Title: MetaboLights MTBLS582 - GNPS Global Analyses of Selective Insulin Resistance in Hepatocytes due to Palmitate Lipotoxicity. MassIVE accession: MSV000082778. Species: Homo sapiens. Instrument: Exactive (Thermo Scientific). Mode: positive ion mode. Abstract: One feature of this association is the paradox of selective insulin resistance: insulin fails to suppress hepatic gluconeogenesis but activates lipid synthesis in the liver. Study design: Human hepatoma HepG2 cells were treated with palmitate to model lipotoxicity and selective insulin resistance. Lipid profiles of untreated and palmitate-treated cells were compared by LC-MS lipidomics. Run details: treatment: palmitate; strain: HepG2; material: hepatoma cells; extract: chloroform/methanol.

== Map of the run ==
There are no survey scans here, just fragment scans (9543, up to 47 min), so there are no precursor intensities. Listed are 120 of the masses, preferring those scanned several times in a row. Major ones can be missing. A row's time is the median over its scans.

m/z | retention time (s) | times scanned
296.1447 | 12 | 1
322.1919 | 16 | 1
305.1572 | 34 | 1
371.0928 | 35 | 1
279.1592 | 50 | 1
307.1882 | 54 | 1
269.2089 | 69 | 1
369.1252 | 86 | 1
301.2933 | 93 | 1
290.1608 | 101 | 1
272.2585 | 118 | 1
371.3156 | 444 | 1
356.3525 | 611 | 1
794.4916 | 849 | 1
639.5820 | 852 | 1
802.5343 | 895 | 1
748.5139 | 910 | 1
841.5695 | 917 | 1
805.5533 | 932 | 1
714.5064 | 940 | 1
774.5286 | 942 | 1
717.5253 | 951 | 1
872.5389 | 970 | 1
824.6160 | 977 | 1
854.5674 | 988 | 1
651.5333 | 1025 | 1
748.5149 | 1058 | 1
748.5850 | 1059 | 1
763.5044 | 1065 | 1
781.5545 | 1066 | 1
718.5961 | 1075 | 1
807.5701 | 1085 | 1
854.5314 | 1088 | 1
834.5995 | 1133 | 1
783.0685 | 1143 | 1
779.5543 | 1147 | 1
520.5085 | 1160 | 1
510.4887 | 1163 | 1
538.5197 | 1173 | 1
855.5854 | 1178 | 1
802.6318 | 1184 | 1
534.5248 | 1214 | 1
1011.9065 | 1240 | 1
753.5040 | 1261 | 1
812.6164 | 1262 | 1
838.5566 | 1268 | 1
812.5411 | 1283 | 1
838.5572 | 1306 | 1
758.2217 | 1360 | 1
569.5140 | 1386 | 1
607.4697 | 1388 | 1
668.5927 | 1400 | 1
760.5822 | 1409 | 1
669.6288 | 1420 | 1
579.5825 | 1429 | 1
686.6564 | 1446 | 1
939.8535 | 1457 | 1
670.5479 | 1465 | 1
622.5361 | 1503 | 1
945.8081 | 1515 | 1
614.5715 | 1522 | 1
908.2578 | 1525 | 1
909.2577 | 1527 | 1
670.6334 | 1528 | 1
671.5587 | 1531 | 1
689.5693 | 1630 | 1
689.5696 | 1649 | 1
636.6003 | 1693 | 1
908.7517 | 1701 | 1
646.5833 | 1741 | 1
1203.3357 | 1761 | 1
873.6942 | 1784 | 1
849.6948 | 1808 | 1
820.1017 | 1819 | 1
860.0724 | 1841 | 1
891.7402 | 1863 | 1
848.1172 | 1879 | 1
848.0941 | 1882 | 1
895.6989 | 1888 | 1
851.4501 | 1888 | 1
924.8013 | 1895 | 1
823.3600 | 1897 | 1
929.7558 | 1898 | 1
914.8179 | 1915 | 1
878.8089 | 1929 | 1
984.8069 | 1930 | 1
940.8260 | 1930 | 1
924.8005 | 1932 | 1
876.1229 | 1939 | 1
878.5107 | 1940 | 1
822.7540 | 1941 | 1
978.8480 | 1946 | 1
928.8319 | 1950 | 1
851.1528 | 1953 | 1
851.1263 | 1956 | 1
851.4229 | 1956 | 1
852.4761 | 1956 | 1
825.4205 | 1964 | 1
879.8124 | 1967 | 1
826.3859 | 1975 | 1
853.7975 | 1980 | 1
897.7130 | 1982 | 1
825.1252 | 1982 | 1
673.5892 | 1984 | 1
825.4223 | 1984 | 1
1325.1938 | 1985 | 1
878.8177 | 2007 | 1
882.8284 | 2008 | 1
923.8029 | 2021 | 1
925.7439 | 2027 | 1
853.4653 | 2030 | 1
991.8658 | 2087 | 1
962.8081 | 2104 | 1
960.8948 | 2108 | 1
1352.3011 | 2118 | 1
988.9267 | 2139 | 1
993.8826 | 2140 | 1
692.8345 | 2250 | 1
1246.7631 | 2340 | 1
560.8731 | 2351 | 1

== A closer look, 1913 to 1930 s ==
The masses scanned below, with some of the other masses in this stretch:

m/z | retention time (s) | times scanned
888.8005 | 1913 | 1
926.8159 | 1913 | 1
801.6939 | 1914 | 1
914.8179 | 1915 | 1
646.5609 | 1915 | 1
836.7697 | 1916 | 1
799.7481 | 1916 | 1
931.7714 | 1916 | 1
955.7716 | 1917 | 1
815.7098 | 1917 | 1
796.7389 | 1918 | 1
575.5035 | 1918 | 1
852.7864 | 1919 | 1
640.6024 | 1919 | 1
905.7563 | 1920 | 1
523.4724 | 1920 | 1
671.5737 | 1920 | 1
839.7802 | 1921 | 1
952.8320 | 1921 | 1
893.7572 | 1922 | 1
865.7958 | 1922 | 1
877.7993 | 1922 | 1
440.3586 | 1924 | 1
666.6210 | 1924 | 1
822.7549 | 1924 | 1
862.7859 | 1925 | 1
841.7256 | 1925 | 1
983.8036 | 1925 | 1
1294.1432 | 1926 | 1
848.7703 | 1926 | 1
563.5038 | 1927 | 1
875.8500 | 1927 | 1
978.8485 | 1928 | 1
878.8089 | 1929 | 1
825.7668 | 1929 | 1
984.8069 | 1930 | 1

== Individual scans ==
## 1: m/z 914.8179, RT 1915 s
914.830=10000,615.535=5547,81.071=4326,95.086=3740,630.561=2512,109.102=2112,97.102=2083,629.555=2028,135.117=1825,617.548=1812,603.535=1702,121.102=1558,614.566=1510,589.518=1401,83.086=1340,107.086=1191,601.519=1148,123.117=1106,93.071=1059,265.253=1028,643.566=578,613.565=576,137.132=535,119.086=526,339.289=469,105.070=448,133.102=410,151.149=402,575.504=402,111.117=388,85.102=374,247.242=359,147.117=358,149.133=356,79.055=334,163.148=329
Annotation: triacylglycerol; TG 55:4; C58H104O6; [M+NH4]+.
Peak formulas, by exact mass: 914.830 precursor; 630.561 C41H74O4+•; 629.555 C41H73O4+; 615.535 C40H71O4+; 614.566 C41H74O3+•; 575.504 C37H67O4+; 265.253 C18H33O+; 247.242 C18H31+; 151.149 C11H19+; 149.133 C11H17+; 147.117 C11H15+; 137.132 C10H17+; 135.117 C10H15+; 133.102 C10H13+; 123.117 C9H15+; 121.102 C9H13+; 119.086 C9H11+; 111.117 C8H15+; 109.102 C8H13+; 107.086 C8H11+; 105.070 C8H9+; 97.102 C7H13+; 95.086 C7H11+; 93.071 C7H9+; 85.102 C6H13+; 83.086 C6H11+; 81.071 C6H9+; 79.055 C6H7+

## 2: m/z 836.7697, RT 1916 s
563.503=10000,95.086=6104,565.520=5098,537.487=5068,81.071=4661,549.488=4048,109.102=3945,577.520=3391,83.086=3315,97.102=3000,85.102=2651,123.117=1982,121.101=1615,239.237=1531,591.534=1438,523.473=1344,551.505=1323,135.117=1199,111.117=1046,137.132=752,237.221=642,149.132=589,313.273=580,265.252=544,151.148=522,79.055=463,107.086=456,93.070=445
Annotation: Lipid: TG 49:1 (C52H98O6, [M+NH4]+).
Peak formulas, by exact mass: 577.520 C37H69O4+; 565.520 C36H69O4+; 551.505 C35H67O4+; 523.473 C33H63O4+; 239.237 C16H31O+; 151.148 C11H19+; 149.132 C11H17+; 137.132 C10H17+; 135.117 C10H15+; 123.117 C9H15+; 121.101 C9H13+; 111.117 C8H15+; 109.102 C8H13+; 107.086 C8H11+; 97.102 C7H13+; 95.086 C7H11+; 93.070 C7H9+; 85.102 C6H13+; 83.086 C6H11+; 81.071 C6H9+; 79.055 C6H7+

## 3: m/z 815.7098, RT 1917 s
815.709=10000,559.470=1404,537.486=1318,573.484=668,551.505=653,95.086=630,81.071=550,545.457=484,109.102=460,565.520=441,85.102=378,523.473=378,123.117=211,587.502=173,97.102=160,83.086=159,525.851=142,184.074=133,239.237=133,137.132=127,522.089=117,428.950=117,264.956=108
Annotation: Tentative composition C50H96NaO6+.
Peak formulas, by exact mass: 815.709 precursor; 587.502 C36H68NaO4+; 559.470 C34H64NaO4+; 551.505 C35H67O4+; 545.457 C33H62NaO4+; 137.132 C10H17+; 123.117 C9H15+; 109.102 C8H13+; 97.102 C7H13+; 95.086 C7H11+; 85.102 C6H13+; 83.086 C6H11+; 81.071 C6H9+

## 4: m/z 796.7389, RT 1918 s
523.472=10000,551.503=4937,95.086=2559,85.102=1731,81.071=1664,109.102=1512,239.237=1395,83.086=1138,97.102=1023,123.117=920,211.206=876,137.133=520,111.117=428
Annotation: Level 3: TG 46:0 | C49H94O6 | [M+NH4]+.
Peak formulas, by exact mass: 211.206 C14H27O+; 137.133 C10H17+; 123.117 C9H15+; 111.117 C8H15+; 109.102 C8H13+; 97.102 C7H13+; 95.086 C7H11+; 85.102 C6H13+; 83.086 C6H11+; 81.071 C6H9+

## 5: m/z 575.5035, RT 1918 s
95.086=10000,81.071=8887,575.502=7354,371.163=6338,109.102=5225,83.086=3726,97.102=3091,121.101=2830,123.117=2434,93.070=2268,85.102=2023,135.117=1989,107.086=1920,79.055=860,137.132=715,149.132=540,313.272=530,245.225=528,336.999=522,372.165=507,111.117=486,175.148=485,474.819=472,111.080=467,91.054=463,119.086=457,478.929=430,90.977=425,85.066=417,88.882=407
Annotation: Small ions: 135.117 C10H15+, 123.117 C9H15+, 109.102 C8H13+, 107.086 C8H11+, 97.102 C7H13+, 95.086 C7H11+, 93.070 C7H9+, 85.102 C6H13+, 83.086 C6H11+, 81.071 C6H9+, 79.055 C6H7+.

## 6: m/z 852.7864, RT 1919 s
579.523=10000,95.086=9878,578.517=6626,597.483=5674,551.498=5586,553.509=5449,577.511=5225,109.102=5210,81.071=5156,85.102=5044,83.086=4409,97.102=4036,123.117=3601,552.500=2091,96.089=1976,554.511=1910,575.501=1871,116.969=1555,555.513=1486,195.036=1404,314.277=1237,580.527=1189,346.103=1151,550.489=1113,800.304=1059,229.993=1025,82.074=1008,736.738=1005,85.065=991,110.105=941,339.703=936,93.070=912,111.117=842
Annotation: Small ions: 123.117 C9H15+, 111.117 C8H15+, 109.102 C8H13+, 97.102 C7H13+, 95.086 C7H11+, 93.070 C7H9+, 85.102 C6H13+, 85.065 C5H9O+, 83.086 C6H11+, 81.071 C6H9+. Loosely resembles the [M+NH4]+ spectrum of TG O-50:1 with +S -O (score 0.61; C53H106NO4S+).

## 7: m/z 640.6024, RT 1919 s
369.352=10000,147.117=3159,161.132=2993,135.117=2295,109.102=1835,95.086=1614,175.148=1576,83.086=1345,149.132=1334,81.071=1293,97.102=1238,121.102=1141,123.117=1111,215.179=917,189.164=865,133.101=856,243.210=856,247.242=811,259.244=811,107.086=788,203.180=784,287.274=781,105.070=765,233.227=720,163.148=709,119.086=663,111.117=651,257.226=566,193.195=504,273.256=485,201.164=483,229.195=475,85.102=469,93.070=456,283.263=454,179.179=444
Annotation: Level 3: CE 16:1 | C43H74O2 | [M+NH4]+.
Peak formulas, by exact mass: 287.274 C21H35+; 259.244 C19H31+; 233.227 C17H29+; 215.179 C16H23+; 203.180 C15H23+; 201.164 C15H21+; 193.195 C14H25+; 189.164 C14H21+; 179.179 C13H23+; 175.148 C13H19+; 163.148 C12H19+; 161.132 C12H17+; 149.132 C11H17+; 147.117 C11H15+; 135.117 C10H15+; 133.101 C10H13+; 123.117 C9H15+; 121.102 C9H13+; 119.086 C9H11+; 111.117 C8H15+; 109.102 C8H13+; 107.086 C8H11+; 105.070 C8H9+; 97.102 C7H13+; 95.086 C7H11+; 93.070 C7H9+; 85.102 C6H13+; 83.086 C6H11+; 81.071 C6H9+

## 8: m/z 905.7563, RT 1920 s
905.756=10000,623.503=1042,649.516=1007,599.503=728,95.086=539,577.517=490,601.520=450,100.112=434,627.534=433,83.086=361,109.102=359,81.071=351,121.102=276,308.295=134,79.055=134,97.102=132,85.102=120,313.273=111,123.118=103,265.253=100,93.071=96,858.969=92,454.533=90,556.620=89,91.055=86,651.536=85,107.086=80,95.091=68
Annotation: Ion C57H102NaO6+, likely [M+Na]+ of C57H102O6; structure open.
Peak formulas, by exact mass: 905.756 precursor; 627.534 C39H72NaO4+; 623.503 C39H68NaO4+; 599.503 C37H68NaO4+; 577.517 C35H70NaO4+; 265.253 C18H33O+; 123.118 C9H15+; 121.102 C9H13+; 109.102 C8H13+; 107.086 C8H11+; 97.102 C7H13+; 95.086 C7H11+; 93.071 C7H9+; 91.055 C7H7+; 85.102 C6H13+; 83.086 C6H11+; 81.071 C6H9+; 79.055 C6H7+

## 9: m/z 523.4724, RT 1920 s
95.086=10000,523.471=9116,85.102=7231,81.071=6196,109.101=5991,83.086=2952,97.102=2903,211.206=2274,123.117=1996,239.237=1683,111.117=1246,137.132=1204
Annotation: Tentative composition C33H63O4+.
Peak formulas, by exact mass: 523.471 precursor; 211.206 C14H27O+; 137.132 C10H17+; 123.117 C9H15+; 111.117 C8H15+; 109.101 C8H13+; 97.102 C7H13+; 95.086 C7H11+; 85.102 C6H13+; 83.086 C6H11+; 81.071 C6H9+

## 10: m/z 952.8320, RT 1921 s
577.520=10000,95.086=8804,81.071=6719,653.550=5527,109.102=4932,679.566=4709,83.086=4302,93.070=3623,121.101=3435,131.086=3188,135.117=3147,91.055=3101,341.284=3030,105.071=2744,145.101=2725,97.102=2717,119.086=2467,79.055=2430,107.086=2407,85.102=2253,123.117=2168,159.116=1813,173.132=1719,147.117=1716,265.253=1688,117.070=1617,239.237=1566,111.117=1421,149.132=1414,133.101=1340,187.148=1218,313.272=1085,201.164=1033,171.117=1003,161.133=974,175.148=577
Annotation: Lipid: TG 58:6 (C61H106O6, [M+NH4]+).
Peak formulas, by exact mass: 577.520 C37H69O4+; 341.284 C24H37O+; 239.237 C16H31O+; 201.164 C15H21+; 175.148 C13H19+; 171.117 C13H15+; 161.133 C12H17+; 149.132 C11H17+; 147.117 C11H15+; 145.101 C11H13+; 135.117 C10H15+; 133.101 C10H13+; 131.086 C10H11+; 123.117 C9H15+; 121.101 C9H13+; 119.086 C9H11+; 117.070 C9H9+; 111.117 C8H15+; 109.102 C8H13+; 107.086 C8H11+; 105.071 C8H9+; 97.102 C7H13+; 95.086 C7H11+; 93.070 C7H9+; 91.055 C7H7+; 85.102 C6H13+; 83.086 C6H11+; 81.071 C6H9+; 79.055 C6H7+

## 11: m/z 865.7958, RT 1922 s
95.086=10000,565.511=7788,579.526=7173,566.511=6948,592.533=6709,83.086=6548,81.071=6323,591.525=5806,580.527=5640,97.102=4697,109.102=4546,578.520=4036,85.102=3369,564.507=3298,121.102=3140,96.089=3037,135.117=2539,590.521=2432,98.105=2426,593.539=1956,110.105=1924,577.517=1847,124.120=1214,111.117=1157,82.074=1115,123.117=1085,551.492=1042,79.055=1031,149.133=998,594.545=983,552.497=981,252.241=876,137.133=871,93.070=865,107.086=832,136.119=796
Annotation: Ion formula C53H105N2O6+; adduct and structure open. This ion alone may not settle the call.
Peak formulas, by exact mass: 592.533 C37H70NO4+; 591.525 C37H69NO4+•; 577.517 C32H69N2O6+; 149.133 C11H17+; 137.133 C10H17+; 135.117 C10H15+; 123.117 C9H15+; 121.102 C9H13+; 111.117 C8H15+; 109.102 C8H13+; 107.086 C8H11+; 97.102 C7H13+; 95.086 C7H11+; 93.070 C7H9+; 85.102 C6H13+; 83.086 C6H11+; 81.071 C6H9+; 79.055 C6H7+

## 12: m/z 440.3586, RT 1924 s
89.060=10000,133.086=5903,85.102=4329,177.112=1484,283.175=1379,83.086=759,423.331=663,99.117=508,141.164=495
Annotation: Ion C22H50NO7+, likely [M+NH4]+ of C22H46O7; structure open.
Structure candidates for C22H46O7 [M+NH4]+, most likely first: CCCCCCCCCCOCCOCCOCCOCCOCCOCCO: 0.45; CC(C)CCCCCCCOCCOCCOCCOCCOCCOCCO: 0.06; not listed: 0.49
Peak formulas, by exact mass: 177.112 C8H17O4+; 141.164 C10H21+; 133.086 C6H13O3+; 99.117 C7H15+; 89.060 C4H9O2+; 85.102 C6H13+; 83.086 C6H11+

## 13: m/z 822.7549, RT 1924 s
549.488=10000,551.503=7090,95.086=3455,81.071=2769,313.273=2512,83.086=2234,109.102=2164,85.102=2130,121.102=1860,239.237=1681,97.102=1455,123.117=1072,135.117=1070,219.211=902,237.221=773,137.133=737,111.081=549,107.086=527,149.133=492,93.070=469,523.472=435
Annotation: [M+NH4]+ of TG 48:1, C51H96O6 (rule-based lipid annotation). Only the total of carbons and double bonds is known.
Peak formulas, by exact mass: 239.237 C16H31O+; 237.221 C16H29O+; 219.211 C16H27+; 149.133 C11H17+; 137.133 C10H17+; 135.117 C10H15+; 123.117 C9H15+; 121.102 C9H13+; 111.081 C7H11O+; 109.102 C8H13+; 107.086 C8H11+; 97.102 C7H13+; 95.086 C7H11+; 93.070 C7H9+; 85.102 C6H13+; 83.086 C6H11+; 81.071 C6H9+

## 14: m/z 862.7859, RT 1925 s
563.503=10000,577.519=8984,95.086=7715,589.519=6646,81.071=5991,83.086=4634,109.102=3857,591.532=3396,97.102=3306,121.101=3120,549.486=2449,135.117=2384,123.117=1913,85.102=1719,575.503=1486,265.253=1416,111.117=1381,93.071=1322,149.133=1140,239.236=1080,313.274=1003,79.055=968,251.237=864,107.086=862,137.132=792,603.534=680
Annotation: [M+NH4]+ of TG 51:2, C54H100O6 (rule-based lipid annotation).
Peak formulas, by exact mass: 265.253 C18H33O+; 251.237 C17H31O+; 149.133 C11H17+; 137.132 C10H17+; 135.117 C10H15+; 123.117 C9H15+; 121.101 C9H13+; 111.117 C8H15+; 109.102 C8H13+; 107.086 C8H11+; 97.102 C7H13+; 95.086 C7H11+; 93.071 C7H9+; 85.102 C6H13+; 83.086 C6H11+; 81.071 C6H9+; 79.055 C6H7+

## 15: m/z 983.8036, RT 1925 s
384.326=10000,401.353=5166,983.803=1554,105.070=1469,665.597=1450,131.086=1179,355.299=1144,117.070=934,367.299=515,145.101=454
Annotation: Tentative composition C63H108NaO6+.
Peak formulas, by exact mass: 983.803 precursor; 367.299 C24H40NaO+; 355.299 C23H40NaO+; 145.101 C11H13+; 131.086 C10H11+; 117.070 C9H9+; 105.070 C8H9+

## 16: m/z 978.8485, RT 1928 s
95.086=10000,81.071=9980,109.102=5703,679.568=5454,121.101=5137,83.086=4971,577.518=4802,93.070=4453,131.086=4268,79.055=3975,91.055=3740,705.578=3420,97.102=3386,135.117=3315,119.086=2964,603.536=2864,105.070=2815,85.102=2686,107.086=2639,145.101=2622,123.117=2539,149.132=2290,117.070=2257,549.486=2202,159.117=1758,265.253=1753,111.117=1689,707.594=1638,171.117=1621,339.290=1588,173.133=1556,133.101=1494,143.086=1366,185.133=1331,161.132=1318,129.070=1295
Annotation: Level 3: TG 60:7 | C63H108O6 | [M+NH4]+.
Peak formulas, by exact mass: 679.568 C45H75O4+; 603.536 C39H71O4+; 185.133 C14H17+; 173.133 C13H17+; 159.117 C12H15+; 149.132 C11H17+; 145.101 C11H13+; 143.086 C11H11+; 135.117 C10H15+; 133.101 C10H13+; 131.086 C10H11+; 129.070 C10H9+; 123.117 C9H15+; 121.101 C9H13+; 119.086 C9H11+; 117.070 C9H9+; 111.117 C8H15+; 109.102 C8H13+; 107.086 C8H11+; 105.070 C8H9+; 97.102 C7H13+; 95.086 C7H11+; 93.070 C7H9+; 91.055 C7H7+; 85.102 C6H13+; 83.086 C6H11+; 81.071 C6H9+; 79.055 C6H7+

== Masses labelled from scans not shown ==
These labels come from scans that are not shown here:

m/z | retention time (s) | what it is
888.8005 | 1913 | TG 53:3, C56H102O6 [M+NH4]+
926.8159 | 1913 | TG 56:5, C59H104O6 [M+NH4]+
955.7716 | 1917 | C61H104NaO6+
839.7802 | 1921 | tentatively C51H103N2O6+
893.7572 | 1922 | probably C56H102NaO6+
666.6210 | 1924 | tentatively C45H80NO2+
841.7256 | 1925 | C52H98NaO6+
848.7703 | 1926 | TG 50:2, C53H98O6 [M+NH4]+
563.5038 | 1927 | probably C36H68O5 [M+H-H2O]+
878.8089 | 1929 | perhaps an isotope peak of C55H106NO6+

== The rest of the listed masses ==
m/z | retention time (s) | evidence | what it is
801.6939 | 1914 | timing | probably [M+Na]+ of the molecule that gives 796.7389 (TG 46:0)
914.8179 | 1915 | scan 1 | TG 55:4, C58H104O6 [M+NH4]+
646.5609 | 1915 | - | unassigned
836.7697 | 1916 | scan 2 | TG 49:1, C52H98O6 [M+NH4]+
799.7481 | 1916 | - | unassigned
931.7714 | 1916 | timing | probably [M+Na]+ of the molecule that gives 926.8159 (TG 56:5)
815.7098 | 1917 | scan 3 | tentatively C50H96NaO6+
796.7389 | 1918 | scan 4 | TG 46:0, C49H94O6 [M+NH4]+
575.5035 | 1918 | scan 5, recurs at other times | unassigned (perhaps background, or a peak's tail)
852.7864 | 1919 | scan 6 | unassigned
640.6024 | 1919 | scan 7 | CE 16:1, C43H74O2 [M+NH4]+
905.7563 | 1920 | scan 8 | probably C57H102O6 [M+Na]+
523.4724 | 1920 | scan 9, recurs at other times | tentatively C33H63O4+ (perhaps background, or a peak's tail)
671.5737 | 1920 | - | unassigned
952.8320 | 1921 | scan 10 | TG 58:6, C61H106O6 [M+NH4]+
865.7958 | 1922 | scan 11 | probably C53H105N2O6+
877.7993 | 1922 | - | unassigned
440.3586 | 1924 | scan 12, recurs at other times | probably C22H46O7 [M+NH4]+ (perhaps background, or a peak's tail)
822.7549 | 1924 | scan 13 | TG 48:1, C51H96O6 [M+NH4]+
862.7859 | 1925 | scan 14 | TG 51:2, C54H100O6 [M+NH4]+
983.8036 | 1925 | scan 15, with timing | probably [M+Na]+ of the molecule that gives 978.8485 (TG 60:7)
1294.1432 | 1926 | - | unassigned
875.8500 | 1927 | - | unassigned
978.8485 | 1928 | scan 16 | TG 60:7, C63H108O6 [M+NH4]+
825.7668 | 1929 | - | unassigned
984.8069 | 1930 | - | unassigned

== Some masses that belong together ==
- At 1913 s, 2 masses probably come from one molecule, TG 56:5 (C59H104O6): 926.8159 [M+NH4]+ and 931.7714 [M+Na]+.
- At 1918 s, 2 masses probably come from one molecule, TG 46:0 (C49H94O6): 796.7389 [M+NH4]+ and 801.6939 [M+Na]+.
- At 1928 s, 2 masses probably come from one molecule, TG 60:7 (C63H108O6): 978.8485 [M+NH4]+ and 983.8036 [M+Na]+.